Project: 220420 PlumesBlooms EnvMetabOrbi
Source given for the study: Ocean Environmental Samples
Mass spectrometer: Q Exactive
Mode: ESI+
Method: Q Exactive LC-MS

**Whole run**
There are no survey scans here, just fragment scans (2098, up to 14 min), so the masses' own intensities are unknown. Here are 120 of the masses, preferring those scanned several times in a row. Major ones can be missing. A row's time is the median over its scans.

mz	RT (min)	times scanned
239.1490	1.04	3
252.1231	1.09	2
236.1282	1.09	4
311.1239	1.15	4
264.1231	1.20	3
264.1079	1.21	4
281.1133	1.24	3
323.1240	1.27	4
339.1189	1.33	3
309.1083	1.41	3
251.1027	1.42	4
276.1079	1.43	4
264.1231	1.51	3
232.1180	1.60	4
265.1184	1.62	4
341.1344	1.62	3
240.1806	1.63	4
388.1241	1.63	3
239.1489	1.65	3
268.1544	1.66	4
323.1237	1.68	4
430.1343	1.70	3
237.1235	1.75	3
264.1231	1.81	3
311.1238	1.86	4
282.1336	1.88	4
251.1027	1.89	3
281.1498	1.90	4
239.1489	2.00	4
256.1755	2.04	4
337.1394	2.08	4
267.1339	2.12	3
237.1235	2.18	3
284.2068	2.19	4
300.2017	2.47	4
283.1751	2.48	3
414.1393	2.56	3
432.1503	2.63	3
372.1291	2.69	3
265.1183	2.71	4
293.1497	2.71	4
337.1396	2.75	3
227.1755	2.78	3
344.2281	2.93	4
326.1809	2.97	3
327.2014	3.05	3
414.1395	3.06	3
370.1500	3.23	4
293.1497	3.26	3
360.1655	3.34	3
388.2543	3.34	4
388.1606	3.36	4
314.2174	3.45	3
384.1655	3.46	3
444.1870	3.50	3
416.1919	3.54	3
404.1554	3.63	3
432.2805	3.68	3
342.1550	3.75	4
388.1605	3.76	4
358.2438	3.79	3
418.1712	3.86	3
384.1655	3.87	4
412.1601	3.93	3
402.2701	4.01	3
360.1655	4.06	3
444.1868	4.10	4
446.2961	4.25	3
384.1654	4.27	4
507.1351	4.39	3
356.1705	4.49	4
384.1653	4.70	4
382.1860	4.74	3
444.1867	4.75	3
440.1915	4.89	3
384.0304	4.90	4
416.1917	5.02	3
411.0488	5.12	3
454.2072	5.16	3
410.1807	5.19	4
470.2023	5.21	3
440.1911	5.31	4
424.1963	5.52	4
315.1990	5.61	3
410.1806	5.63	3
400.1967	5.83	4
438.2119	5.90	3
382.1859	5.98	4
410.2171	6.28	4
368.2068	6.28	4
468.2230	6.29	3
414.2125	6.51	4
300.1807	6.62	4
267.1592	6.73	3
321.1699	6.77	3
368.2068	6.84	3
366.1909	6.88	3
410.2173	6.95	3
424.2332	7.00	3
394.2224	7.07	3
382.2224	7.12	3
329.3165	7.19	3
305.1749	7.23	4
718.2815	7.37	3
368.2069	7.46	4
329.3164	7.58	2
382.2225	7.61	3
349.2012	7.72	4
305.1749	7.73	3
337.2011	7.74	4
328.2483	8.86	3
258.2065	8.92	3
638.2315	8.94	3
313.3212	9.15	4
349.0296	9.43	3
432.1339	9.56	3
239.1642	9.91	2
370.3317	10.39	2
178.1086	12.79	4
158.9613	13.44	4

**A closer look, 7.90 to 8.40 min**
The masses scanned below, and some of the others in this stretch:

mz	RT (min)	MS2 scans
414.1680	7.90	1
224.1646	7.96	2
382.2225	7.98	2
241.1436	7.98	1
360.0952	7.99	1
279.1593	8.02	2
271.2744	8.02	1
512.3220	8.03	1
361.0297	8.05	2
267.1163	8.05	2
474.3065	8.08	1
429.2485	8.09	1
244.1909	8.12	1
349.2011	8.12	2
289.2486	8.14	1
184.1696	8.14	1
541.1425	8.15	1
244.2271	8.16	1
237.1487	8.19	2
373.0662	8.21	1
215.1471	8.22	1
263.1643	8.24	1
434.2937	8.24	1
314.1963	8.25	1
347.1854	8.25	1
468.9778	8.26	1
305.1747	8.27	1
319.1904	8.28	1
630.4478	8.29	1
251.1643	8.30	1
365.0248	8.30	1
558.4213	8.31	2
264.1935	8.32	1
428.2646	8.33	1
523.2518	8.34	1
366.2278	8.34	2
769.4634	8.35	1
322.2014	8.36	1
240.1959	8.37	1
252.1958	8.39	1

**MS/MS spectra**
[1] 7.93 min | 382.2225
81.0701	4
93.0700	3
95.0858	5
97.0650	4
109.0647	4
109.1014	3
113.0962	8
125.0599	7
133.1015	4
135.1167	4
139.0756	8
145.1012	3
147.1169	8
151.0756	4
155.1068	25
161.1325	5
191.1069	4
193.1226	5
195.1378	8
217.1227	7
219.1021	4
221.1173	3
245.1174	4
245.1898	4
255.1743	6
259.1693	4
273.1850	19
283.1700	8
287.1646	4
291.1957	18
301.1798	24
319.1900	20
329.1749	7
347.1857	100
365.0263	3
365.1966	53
Likely formula C20H28O6 ([M+NH4]+, ion C20H32NO6+).
Peak assignments:
- 81.0701 = C6H9+
- 95.0858 = C7H11+
- 97.0650 = C6H9O+
- 113.0962 = C7H13O+
- 125.0599 = C7H9O2+
- 133.1015 = C10H13+
- 135.1167 = C10H15+
- 139.0756 = C8H11O2+
- 147.1169 = C11H15+
- 151.0756 = C9H11O2+
- 155.1068 = C9H15O2+
- 161.1325 = C12H17+
- 193.1226 = C12H17O2+
- 195.1378 = C12H19O2+
- 217.1227 = C14H17O2+
- 255.1743 = C18H23O+
- 273.1850 = C18H25O2+
- 283.1700 = C19H23O2+
- 291.1957 = C18H27O3+ (loss of C2H5NO3)
- 301.1798 = C19H25O3+
- 319.1900 = C19H27O4+ (loss of CH5NO2)
- 329.1749 = C20H25O4+ (loss of 2 H2O + NH3)
- 347.1857 = C20H27O5+ (loss of H2O + NH3)
- 365.1966 = C20H29O6+ (loss of NH3)

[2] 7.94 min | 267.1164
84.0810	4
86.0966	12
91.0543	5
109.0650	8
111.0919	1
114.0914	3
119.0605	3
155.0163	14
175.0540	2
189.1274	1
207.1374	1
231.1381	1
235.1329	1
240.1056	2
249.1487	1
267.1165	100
Likely formula C13H18N2O2S ([M+H]+, ion C13H19N2O2S+). Class: Benzene and substituted derivatives.
Peak assignments:
- 84.0810 = C5H10N+
- 86.0966 = C5H12N+
- 91.0543 = C7H7+
- 109.0650 = C7H9O+
- 111.0919 = C6H11N2+
- 114.0914 = C6H12NO+
- 119.0605 = C7H7N2+
- 155.0163 = C7H7O2S+
- 175.0540 = C6H11N2O2S+ (loss of C7H8)
- 189.1274 = C13H17O+ (loss of H2N2OS)
- 207.1374 = C13H19O2+ (loss of N2S)
- 240.1056 = C12H18NO2S+ (loss of HCN)
- 267.1165 = C13H19N2O2S+ precursor
Chance of each structure for C13H18N2O2S [M+H]+:
- Cc1ccc(S(=O)(=O)N=CN2CCCCC2)cc1 0.13
- not listed 0.87

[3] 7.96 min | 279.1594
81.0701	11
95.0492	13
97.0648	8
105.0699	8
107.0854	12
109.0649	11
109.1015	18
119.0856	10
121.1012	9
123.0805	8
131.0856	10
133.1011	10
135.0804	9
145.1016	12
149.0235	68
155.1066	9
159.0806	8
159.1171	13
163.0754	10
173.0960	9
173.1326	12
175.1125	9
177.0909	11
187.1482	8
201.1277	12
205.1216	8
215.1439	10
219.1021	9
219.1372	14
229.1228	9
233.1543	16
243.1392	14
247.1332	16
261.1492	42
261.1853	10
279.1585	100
Likely formula C16H22O4 ([M+H]+, ion C16H23O4+).
Peak assignments:
- 81.0701 = C6H9+
- 95.0492 = C6H7O+
- 97.0648 = C6H9O+
- 105.0699 = C8H9+
- 107.0854 = C8H11+
- 109.0649 = C7H9O+
- 109.1015 = C8H13+
- 119.0856 = C9H11+
- 121.1012 = C9H13+
- 123.0805 = C8H11O+
- 131.0856 = C10H11+
- 133.1011 = C10H13+
- 135.0804 = C9H11O+
- 145.1016 = C11H13+
- 149.0235 = C8H5O3+
- 155.1066 = C9H15O2+
- 159.0806 = C11H11O+
- 159.1171 = C12H15+
- 163.0754 = C10H11O2+
- 173.0960 = C12H13O+
- 173.1326 = C13H17+
- 175.1125 = C12H15O+
- 177.0909 = C11H13O2+
- 187.1482 = C14H19+ (loss of C2H4O4)
- 201.1277 = C14H17O+ (loss of C2H6O3)
- 205.1216 = C13H17O2+ (loss of C3H6O2)
- 215.1439 = C15H19O+ (loss of CH2O2 + H2O)
- 219.1021 = C13H15O3+ (loss of C3H8O)
- 219.1372 = C14H19O2+ (loss of C2H4O2)
- 229.1228 = C15H17O2+
- 233.1543 = C15H21O2+ (loss of CH2O2)
- 247.1332 = C15H19O3+ (loss of CH4O)
- 261.1492 = C16H21O3+ (loss of H2O)
- 279.1585 = C16H23O4+ precursor
Chance of each structure for C16H22O4 [M+H]+:
- Dibutyl phthalate, CCCCOC(=O)c1ccccc1C(=O)OCCCC 0.12
- not listed 0.88

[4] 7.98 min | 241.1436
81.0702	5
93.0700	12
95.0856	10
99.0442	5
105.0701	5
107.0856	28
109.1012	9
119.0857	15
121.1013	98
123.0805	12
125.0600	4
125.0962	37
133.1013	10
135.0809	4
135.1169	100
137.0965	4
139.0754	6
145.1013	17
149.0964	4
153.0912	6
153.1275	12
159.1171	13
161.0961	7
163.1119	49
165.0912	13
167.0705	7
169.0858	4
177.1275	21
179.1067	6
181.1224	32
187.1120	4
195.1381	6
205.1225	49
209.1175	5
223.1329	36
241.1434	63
Likely formula C13H20O4 ([M+H]+, ion C13H21O4+).
Peak assignments:
- 81.0702 = C6H9+
- 93.0700 = C7H9+
- 95.0856 = C7H11+
- 99.0442 = C5H7O2+
- 105.0701 = C8H9+
- 107.0856 = C8H11+
- 109.1012 = C8H13+
- 119.0857 = C9H11+
- 121.1013 = C9H13+
- 123.0805 = C8H11O+
- 125.0962 = C8H13O+
- 133.1013 = C10H13+
- 135.0809 = C9H11O+
- 135.1169 = C10H15+
- 139.0754 = C8H11O2+
- 145.1013 = C11H13+
- 153.0912 = C9H13O2+ (loss of C4H8O2)
- 153.1275 = C10H17O+ (loss of C3H4O3)
- 159.1171 = C12H15+
- 161.0961 = C11H13O+
- 163.1119 = C11H15O+ (loss of C2H6O3)
- 165.0912 = C10H13O2+ (loss of C3H8O2)
- 167.0705 = C9H11O3+ (loss of C4H10O)
- 169.0858 = C9H13O3+ (loss of C4H8O)
- 177.1275 = C12H17O+ (loss of CH2O2 + H2O)
- 179.1067 = C11H15O2+ (loss of C2H6O2)
- 181.1224 = C11H17O2+ (loss of C2H4O2)
- 187.1120 = C13H15O+ (loss of 3 H2O)
- 195.1381 = C12H19O2+ (loss of CH2O2)
- 205.1225 = C13H17O2+ (loss of 2 H2O)
- 209.1175 = C12H17O3+ (loss of CH4O)
- 223.1329 = C13H19O3+ (loss of H2O)
- 241.1434 = C13H21O4+ precursor

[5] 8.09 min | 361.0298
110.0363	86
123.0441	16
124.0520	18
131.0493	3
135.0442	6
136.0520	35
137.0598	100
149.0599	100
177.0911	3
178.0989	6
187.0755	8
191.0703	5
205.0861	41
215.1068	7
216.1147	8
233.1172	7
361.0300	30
Small ions: 137.0598 C8H9O2+, 123.0441 C7H7O2+. Candidate ion formulas, none certain: C18H14ClO4S+, score 0.15. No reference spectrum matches.

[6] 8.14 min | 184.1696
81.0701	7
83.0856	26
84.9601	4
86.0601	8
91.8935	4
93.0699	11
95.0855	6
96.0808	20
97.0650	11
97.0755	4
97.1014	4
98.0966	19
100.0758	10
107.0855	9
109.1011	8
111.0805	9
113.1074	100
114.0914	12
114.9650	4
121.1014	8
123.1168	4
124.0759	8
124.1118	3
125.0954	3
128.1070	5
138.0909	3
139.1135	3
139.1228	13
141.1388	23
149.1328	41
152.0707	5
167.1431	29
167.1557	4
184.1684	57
The ion is C11H22NO+.
Peak assignments:
- 81.0701 = C6H9+
- 83.0856 = C6H11+
- 86.0601 = C4H8NO+ (loss of C7H14)
- 93.0699 = C7H9+
- 95.0855 = C7H11+ (loss of C4H11NO)
- 96.0808 = C6H10N+ (loss of C5H12O)
- 97.0650 = C6H9O+ (loss of C5H13N)
- 97.1014 = C7H13+ (loss of C4H9NO)
- 98.0966 = C6H12N+ (loss of C5H10O)
- 100.0758 = C5H10NO+ (loss of C6H12)
- 107.0855 = C8H11+
- 109.1011 = C8H13+ (loss of C3H9NO)
- 111.0805 = C7H11O+ (loss of C4H11N)
- 114.0914 = C6H12NO+ (loss of C5H10)
- 121.1014 = C9H13+
- 123.1168 = C9H15+ (loss of C2H7NO)
- 128.1070 = C7H14NO+ (loss of C4H8)
- 149.1328 = C11H17+ (loss of H2O + NH3)
- 167.1431 = C11H19O+ (loss of NH3)
- 184.1684 = C11H22NO+ precursor

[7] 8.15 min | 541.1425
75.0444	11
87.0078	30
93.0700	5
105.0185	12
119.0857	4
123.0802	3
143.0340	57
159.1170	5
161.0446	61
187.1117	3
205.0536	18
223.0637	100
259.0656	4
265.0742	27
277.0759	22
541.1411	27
Small ions: 161.0446 C6H9O5+, 159.1170 C12H15+, 143.0340 C6H7O4+, 105.0185 C3H5O4+, 87.0078 C3H3O3+, 75.0444 C3H7O2+. Candidate ion formulas, none certain: C30H25N2O6S+, score 0.28. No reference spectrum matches.

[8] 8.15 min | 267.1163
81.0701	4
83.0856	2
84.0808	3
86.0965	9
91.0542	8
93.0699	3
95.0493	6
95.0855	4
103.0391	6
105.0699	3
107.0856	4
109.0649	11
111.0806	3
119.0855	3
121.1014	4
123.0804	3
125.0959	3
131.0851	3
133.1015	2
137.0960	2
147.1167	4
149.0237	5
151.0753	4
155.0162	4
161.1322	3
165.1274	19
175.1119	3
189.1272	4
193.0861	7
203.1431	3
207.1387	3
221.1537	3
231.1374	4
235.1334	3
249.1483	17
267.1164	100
Likely formula C13H18N2O2S ([M+H]+, ion C13H19N2O2S+). Class: Benzene and substituted derivatives. This scan alone may not settle the call.
Peak assignments:
- 81.0701 = C6H9+
- 83.0856 = C6H11+
- 84.0808 = C5H10N+
- 86.0965 = C5H12N+
- 91.0542 = C7H7+
- 93.0699 = C7H9+
- 95.0493 = C6H7O+
- 95.0855 = C7H11+
- 105.0699 = C8H9+
- 107.0856 = C8H11+
- 109.0649 = C7H9O+
- 111.0806 = C7H11O+
- 119.0855 = C9H11+
- 121.1014 = C9H13+
- 123.0804 = C8H11O+
- 125.0959 = C8H13O+
- 131.0851 = C10H11+
- 133.1015 = C10H13+
- 137.0960 = C9H13O+
- 147.1167 = C11H15+
- 151.0753 = C9H11O2+
- 155.0162 = C7H7O2S+
- 161.1322 = C12H17+
- 165.1274 = C11H17O+
- 175.1119 = C12H15O+ (loss of CH4N2OS)
- 189.1272 = C13H17O+ (loss of H2N2OS)
- 207.1387 = C13H19O2+ (loss of N2S)
- 267.1164 = C13H19N2O2S+ precursor
Chance of each structure for C13H18N2O2S [M+H]+:
- Cc1ccc(S(=O)(=O)N=CN2CCCCC2)cc1 0.12
- not listed 0.88

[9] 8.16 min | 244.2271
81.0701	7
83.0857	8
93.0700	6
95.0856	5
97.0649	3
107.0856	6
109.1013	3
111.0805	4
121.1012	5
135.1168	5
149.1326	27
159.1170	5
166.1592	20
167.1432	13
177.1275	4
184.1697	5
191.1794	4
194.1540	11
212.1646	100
The ion is C14H30NO2+. Much of the strong signal is not assigned to this ion.

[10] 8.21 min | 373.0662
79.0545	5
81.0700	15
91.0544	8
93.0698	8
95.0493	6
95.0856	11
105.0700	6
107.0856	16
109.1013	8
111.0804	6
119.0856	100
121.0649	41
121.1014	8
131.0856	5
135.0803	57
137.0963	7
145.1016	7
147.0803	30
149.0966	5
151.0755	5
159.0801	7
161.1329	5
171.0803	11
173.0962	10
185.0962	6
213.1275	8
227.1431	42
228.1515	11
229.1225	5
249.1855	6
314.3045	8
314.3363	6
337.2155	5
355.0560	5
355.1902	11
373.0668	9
Small ions: 159.0801 C11H11O+, 151.0755 C9H11O2+, 149.0966 C10H13O+, 147.0803 C10H11O+, 145.1016 C11H13+, 137.0963 C9H13O+, 135.0803 C9H11O+, 131.0856 C10H11+, 121.1014 C9H13+, 121.0649 C8H9O+, 119.0856 C9H11+, 111.0804 C7H11O+, 109.1013 C8H13+, 107.0856 C8H11+, 105.0700 C8H9+, 95.0856 C7H11+, 95.0493 C6H7O+, 93.0698 C7H9+, 91.0544 C7H7+, 81.0700 C6H9+. No confident formula. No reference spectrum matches.

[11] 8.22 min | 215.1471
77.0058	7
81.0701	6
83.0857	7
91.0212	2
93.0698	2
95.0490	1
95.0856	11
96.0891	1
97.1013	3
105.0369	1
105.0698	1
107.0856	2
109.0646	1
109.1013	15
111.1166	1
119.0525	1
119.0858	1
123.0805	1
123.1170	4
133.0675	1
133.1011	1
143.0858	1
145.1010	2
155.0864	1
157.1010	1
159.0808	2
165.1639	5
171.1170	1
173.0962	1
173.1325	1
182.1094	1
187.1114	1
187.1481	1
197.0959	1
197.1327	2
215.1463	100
Likely formula C12H22OS ([M+H]+, ion C12H23OS+).
Peak assignments:
- 77.0058 = C2H5OS+
- 81.0701 = C6H9+
- 83.0857 = C6H11+
- 91.0212 = C3H7OS+
- 93.0698 = C7H9+
- 95.0490 = C6H7O+
- 95.0856 = C7H11+
- 97.1013 = C7H13+
- 105.0369 = C4H9OS+
- 105.0698 = C8H9+
- 107.0856 = C8H11+
- 109.0646 = C7H9O+
- 109.1013 = C8H13+
- 111.1166 = C8H15+
- 119.0525 = C5H11OS+ (loss of C7H12)
- 119.0858 = C9H11+
- 123.0805 = C8H11O+
- 123.1170 = C9H15+ (loss of C3H8OS)
- 133.0675 = C6H13OS+ (loss of C6H10)
- 133.1011 = C10H13+
- 165.1639 = C12H21+ (loss of H2OS)
- 215.1463 = C12H23OS+ precursor

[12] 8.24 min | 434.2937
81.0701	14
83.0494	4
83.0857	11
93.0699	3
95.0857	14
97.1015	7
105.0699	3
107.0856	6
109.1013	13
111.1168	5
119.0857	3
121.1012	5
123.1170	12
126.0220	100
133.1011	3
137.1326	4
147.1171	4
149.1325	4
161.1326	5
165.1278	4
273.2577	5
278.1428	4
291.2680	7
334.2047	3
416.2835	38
A weak lead: FA 20:1;O amide of taurine, C22H43NO5S, [M+H]+.
Peak assignments:
- 81.0701 = C6H9+
- 83.0857 = C6H11+
- 95.0857 = C7H11+
- 97.1015 = C7H13+
- 107.0856 = C8H11+
- 109.1013 = C8H13+
- 111.1168 = C8H15+
- 121.1012 = C9H13+
- 123.1170 = C9H15+
- 126.0220 = C2H8NO3S+
- 137.1326 = C10H17+
- 161.1326 = C12H17+
- 273.2577 = C20H33+
- 278.1428 = C12H24NO4S+
- 291.2680 = C20H35O+
- 416.2835 = C22H42NO4S+ (loss of H2O)

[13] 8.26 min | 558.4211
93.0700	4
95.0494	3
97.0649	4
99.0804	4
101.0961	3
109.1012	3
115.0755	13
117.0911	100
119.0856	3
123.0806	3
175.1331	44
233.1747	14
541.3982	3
[M+NH4]+ of C27H56O10; best candidate, uncertain: PPG (9), CC(O)COC(C)COC(C)COC(C)COC(C)COC(C)COC(C)COC(C)COC(C)CO. Class: Organooxygen compounds.
Peak assignments:
- 99.0804 = C6H11O+
- 115.0755 = C6H11O2+
- 117.0911 = C6H13O2+
- 175.1331 = C9H19O3+
- 233.1747 = C12H25O4+
Chance of each structure for C27H56O10 [M+NH4]+:
- PPG (9), CC(O)COC(C)COC(C)COC(C)COC(C)COC(C)COC(C)COC(C)COC(C)CO 0.64
- not listed 0.36

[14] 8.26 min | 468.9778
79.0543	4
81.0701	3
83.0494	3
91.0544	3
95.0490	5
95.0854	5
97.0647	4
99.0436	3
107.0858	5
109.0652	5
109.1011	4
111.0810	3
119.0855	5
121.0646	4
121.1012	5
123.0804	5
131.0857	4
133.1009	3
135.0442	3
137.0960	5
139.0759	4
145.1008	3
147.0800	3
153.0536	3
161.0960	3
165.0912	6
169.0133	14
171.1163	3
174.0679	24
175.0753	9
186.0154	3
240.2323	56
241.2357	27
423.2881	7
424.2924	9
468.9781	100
Small ions: 165.0912 C10H13O2+, 145.1008 C11H13+, 139.0759 C8H11O2+, 137.0960 C9H13O+, 133.1009 C10H13+, 131.0857 C10H11+, 123.0804 C8H11O+, 121.1012 C9H13+, 121.0646 C8H9O+, 119.0855 C9H11+, 109.1011 C8H13+, 109.0652 C7H9O+, 107.0858 C8H11+, 97.0647 C6H9O+, 95.0854 C7H11+, 95.0490 C6H7O+, 91.0544 C7H7+, 81.0701 C6H9+, 79.0543 C6H7+. No confident formula. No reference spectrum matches.

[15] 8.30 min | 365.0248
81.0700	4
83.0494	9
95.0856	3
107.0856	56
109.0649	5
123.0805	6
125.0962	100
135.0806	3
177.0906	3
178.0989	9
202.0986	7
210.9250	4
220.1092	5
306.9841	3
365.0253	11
Small ions: 125.0962 C8H13O+, 123.0805 C8H11O+, 107.0856 C8H11+, 83.0494 C5H7O+. Candidate ion formulas, none certain: C14H14BrN4O3+, score 0.11. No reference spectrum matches.

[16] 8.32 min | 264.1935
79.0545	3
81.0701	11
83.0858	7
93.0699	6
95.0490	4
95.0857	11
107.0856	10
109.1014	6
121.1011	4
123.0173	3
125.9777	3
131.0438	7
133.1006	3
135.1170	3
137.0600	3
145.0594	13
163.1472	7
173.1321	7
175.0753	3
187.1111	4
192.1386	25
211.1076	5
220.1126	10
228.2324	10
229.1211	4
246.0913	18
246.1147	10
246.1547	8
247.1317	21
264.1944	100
The ion is C14H27NNaO2+. Another ion of the same compound would help confirm this.

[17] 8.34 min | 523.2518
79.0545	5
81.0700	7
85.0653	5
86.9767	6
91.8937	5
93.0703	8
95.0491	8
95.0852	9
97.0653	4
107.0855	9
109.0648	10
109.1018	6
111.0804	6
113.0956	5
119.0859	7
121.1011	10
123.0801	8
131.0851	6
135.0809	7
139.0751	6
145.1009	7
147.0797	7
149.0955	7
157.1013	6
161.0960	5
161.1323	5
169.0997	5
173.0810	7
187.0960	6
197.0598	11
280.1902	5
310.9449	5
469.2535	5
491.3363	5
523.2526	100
Likely formula C25H40O10 ([M+Na]+, ion C25H40NaO10+). Another ion of the same compound would help confirm this.
Peak assignments:
- 79.0545 = C6H7+
- 81.0700 = C6H9+
- 85.0653 = C5H9O+
- 93.0703 = C7H9+
- 95.0491 = C6H7O+
- 95.0852 = C7H11+
- 97.0653 = C6H9O+
- 107.0855 = C8H11+
- 109.0648 = C7H9O+
- 109.1018 = C8H13+
- 111.0804 = C7H11O+
- 113.0956 = C7H13O+
- 119.0859 = C9H11+
- 121.1011 = C9H13+
- 123.0801 = C8H11O+
- 131.0851 = C10H11+
- 135.0809 = C9H11O+
- 139.0751 = C8H11O2+
- 145.1009 = C11H13+
- 147.0797 = C10H11O+
- 149.0955 = C10H13O+
- 157.1013 = C12H13+
- 161.0960 = C11H13O+
- 161.1323 = C12H17+
- 173.0810 = C8H13O4+
- 187.0960 = C9H15O4+
- 197.0598 = C13H9O2+
- 523.2526 = C25H40NaO10+ precursor

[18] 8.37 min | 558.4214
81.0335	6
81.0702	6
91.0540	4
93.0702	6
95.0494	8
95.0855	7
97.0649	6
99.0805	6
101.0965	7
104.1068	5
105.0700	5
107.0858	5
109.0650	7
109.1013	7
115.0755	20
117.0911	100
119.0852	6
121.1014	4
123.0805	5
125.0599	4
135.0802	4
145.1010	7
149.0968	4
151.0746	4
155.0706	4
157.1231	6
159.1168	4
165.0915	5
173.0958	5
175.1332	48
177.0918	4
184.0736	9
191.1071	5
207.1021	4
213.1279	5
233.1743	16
[M+NH4]+ of C27H56O10; probably PPG (9), CC(O)COC(C)COC(C)COC(C)COC(C)COC(C)COC(C)COC(C)COC(C)CO or a near isomer. Class: Organooxygen compounds.
Peak assignments:
- 81.0335 = C5H5O+
- 81.0702 = C6H9+
- 93.0702 = C7H9+
- 95.0494 = C6H7O+
- 95.0855 = C7H11+
- 97.0649 = C6H9O+
- 99.0805 = C6H11O+
- 101.0965 = C6H13O+
- 105.0700 = C8H9+
- 107.0858 = C8H11+
- 109.0650 = C7H9O+
- 109.1013 = C8H13+
- 115.0755 = C6H11O2+
- 117.0911 = C6H13O2+
- 119.0852 = C9H11+
- 123.0805 = C8H11O+
- 145.1010 = C11H13+
- 149.0968 = C10H13O+
- 151.0746 = C9H11O2+
- 155.0706 = C8H11O3+
- 157.1231 = C9H17O2+
- 159.1168 = C12H15+
- 165.0915 = C10H13O2+
- 173.0958 = C12H13O+
- 175.1332 = C9H19O3+
- 177.0918 = C11H13O2+
- 191.1071 = C12H15O2+
- 213.1279 = C15H17O+
- 233.1743 = C12H25O4+
Chance of each structure for C27H56O10 [M+NH4]+:
- PPG (9), CC(O)COC(C)COC(C)COC(C)COC(C)COC(C)COC(C)COC(C)COC(C)CO 0.34
- not listed 0.66

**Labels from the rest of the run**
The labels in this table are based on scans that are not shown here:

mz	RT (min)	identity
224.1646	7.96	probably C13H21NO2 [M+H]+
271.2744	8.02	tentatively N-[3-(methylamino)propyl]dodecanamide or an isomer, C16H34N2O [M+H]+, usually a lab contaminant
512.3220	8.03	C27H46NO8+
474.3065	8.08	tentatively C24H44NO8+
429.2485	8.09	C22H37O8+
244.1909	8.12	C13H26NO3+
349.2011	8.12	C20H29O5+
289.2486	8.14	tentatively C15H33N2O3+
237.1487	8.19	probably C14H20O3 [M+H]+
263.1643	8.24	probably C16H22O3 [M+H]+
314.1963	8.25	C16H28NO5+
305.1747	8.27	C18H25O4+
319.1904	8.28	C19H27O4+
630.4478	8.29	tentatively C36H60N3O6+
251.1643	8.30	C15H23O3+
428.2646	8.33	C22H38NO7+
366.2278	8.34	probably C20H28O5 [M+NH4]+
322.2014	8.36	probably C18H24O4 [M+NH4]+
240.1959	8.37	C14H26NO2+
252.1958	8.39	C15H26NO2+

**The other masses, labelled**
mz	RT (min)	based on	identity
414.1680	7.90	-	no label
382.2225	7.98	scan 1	probably C20H28O6 [M+NH4]+
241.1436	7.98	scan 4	probably C13H20O4 [M+H]+
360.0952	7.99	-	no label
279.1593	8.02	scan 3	probably C16H22O4 [M+H]+
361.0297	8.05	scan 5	no label
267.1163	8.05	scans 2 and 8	probably C13H18N2O2S [M+H]+
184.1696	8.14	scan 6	C11H22NO+
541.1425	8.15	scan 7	no label
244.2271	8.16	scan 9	probably C14H30NO2+ (the spectrum may be mixed)
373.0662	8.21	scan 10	no label
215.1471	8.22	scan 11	probably C12H22OS [M+H]+
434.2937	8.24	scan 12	tentatively FA 20:1;O amide of taurine, C22H43NO5S [M+H]+
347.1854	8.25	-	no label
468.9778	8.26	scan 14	no label
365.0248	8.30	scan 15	no label
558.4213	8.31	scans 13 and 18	likely PPG (9) or an isomer, C27H56O10 [M+NH4]+, usually a lab contaminant
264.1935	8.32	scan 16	probably C14H27NNaO2+
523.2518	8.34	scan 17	probably C25H40O10 [M+Na]+
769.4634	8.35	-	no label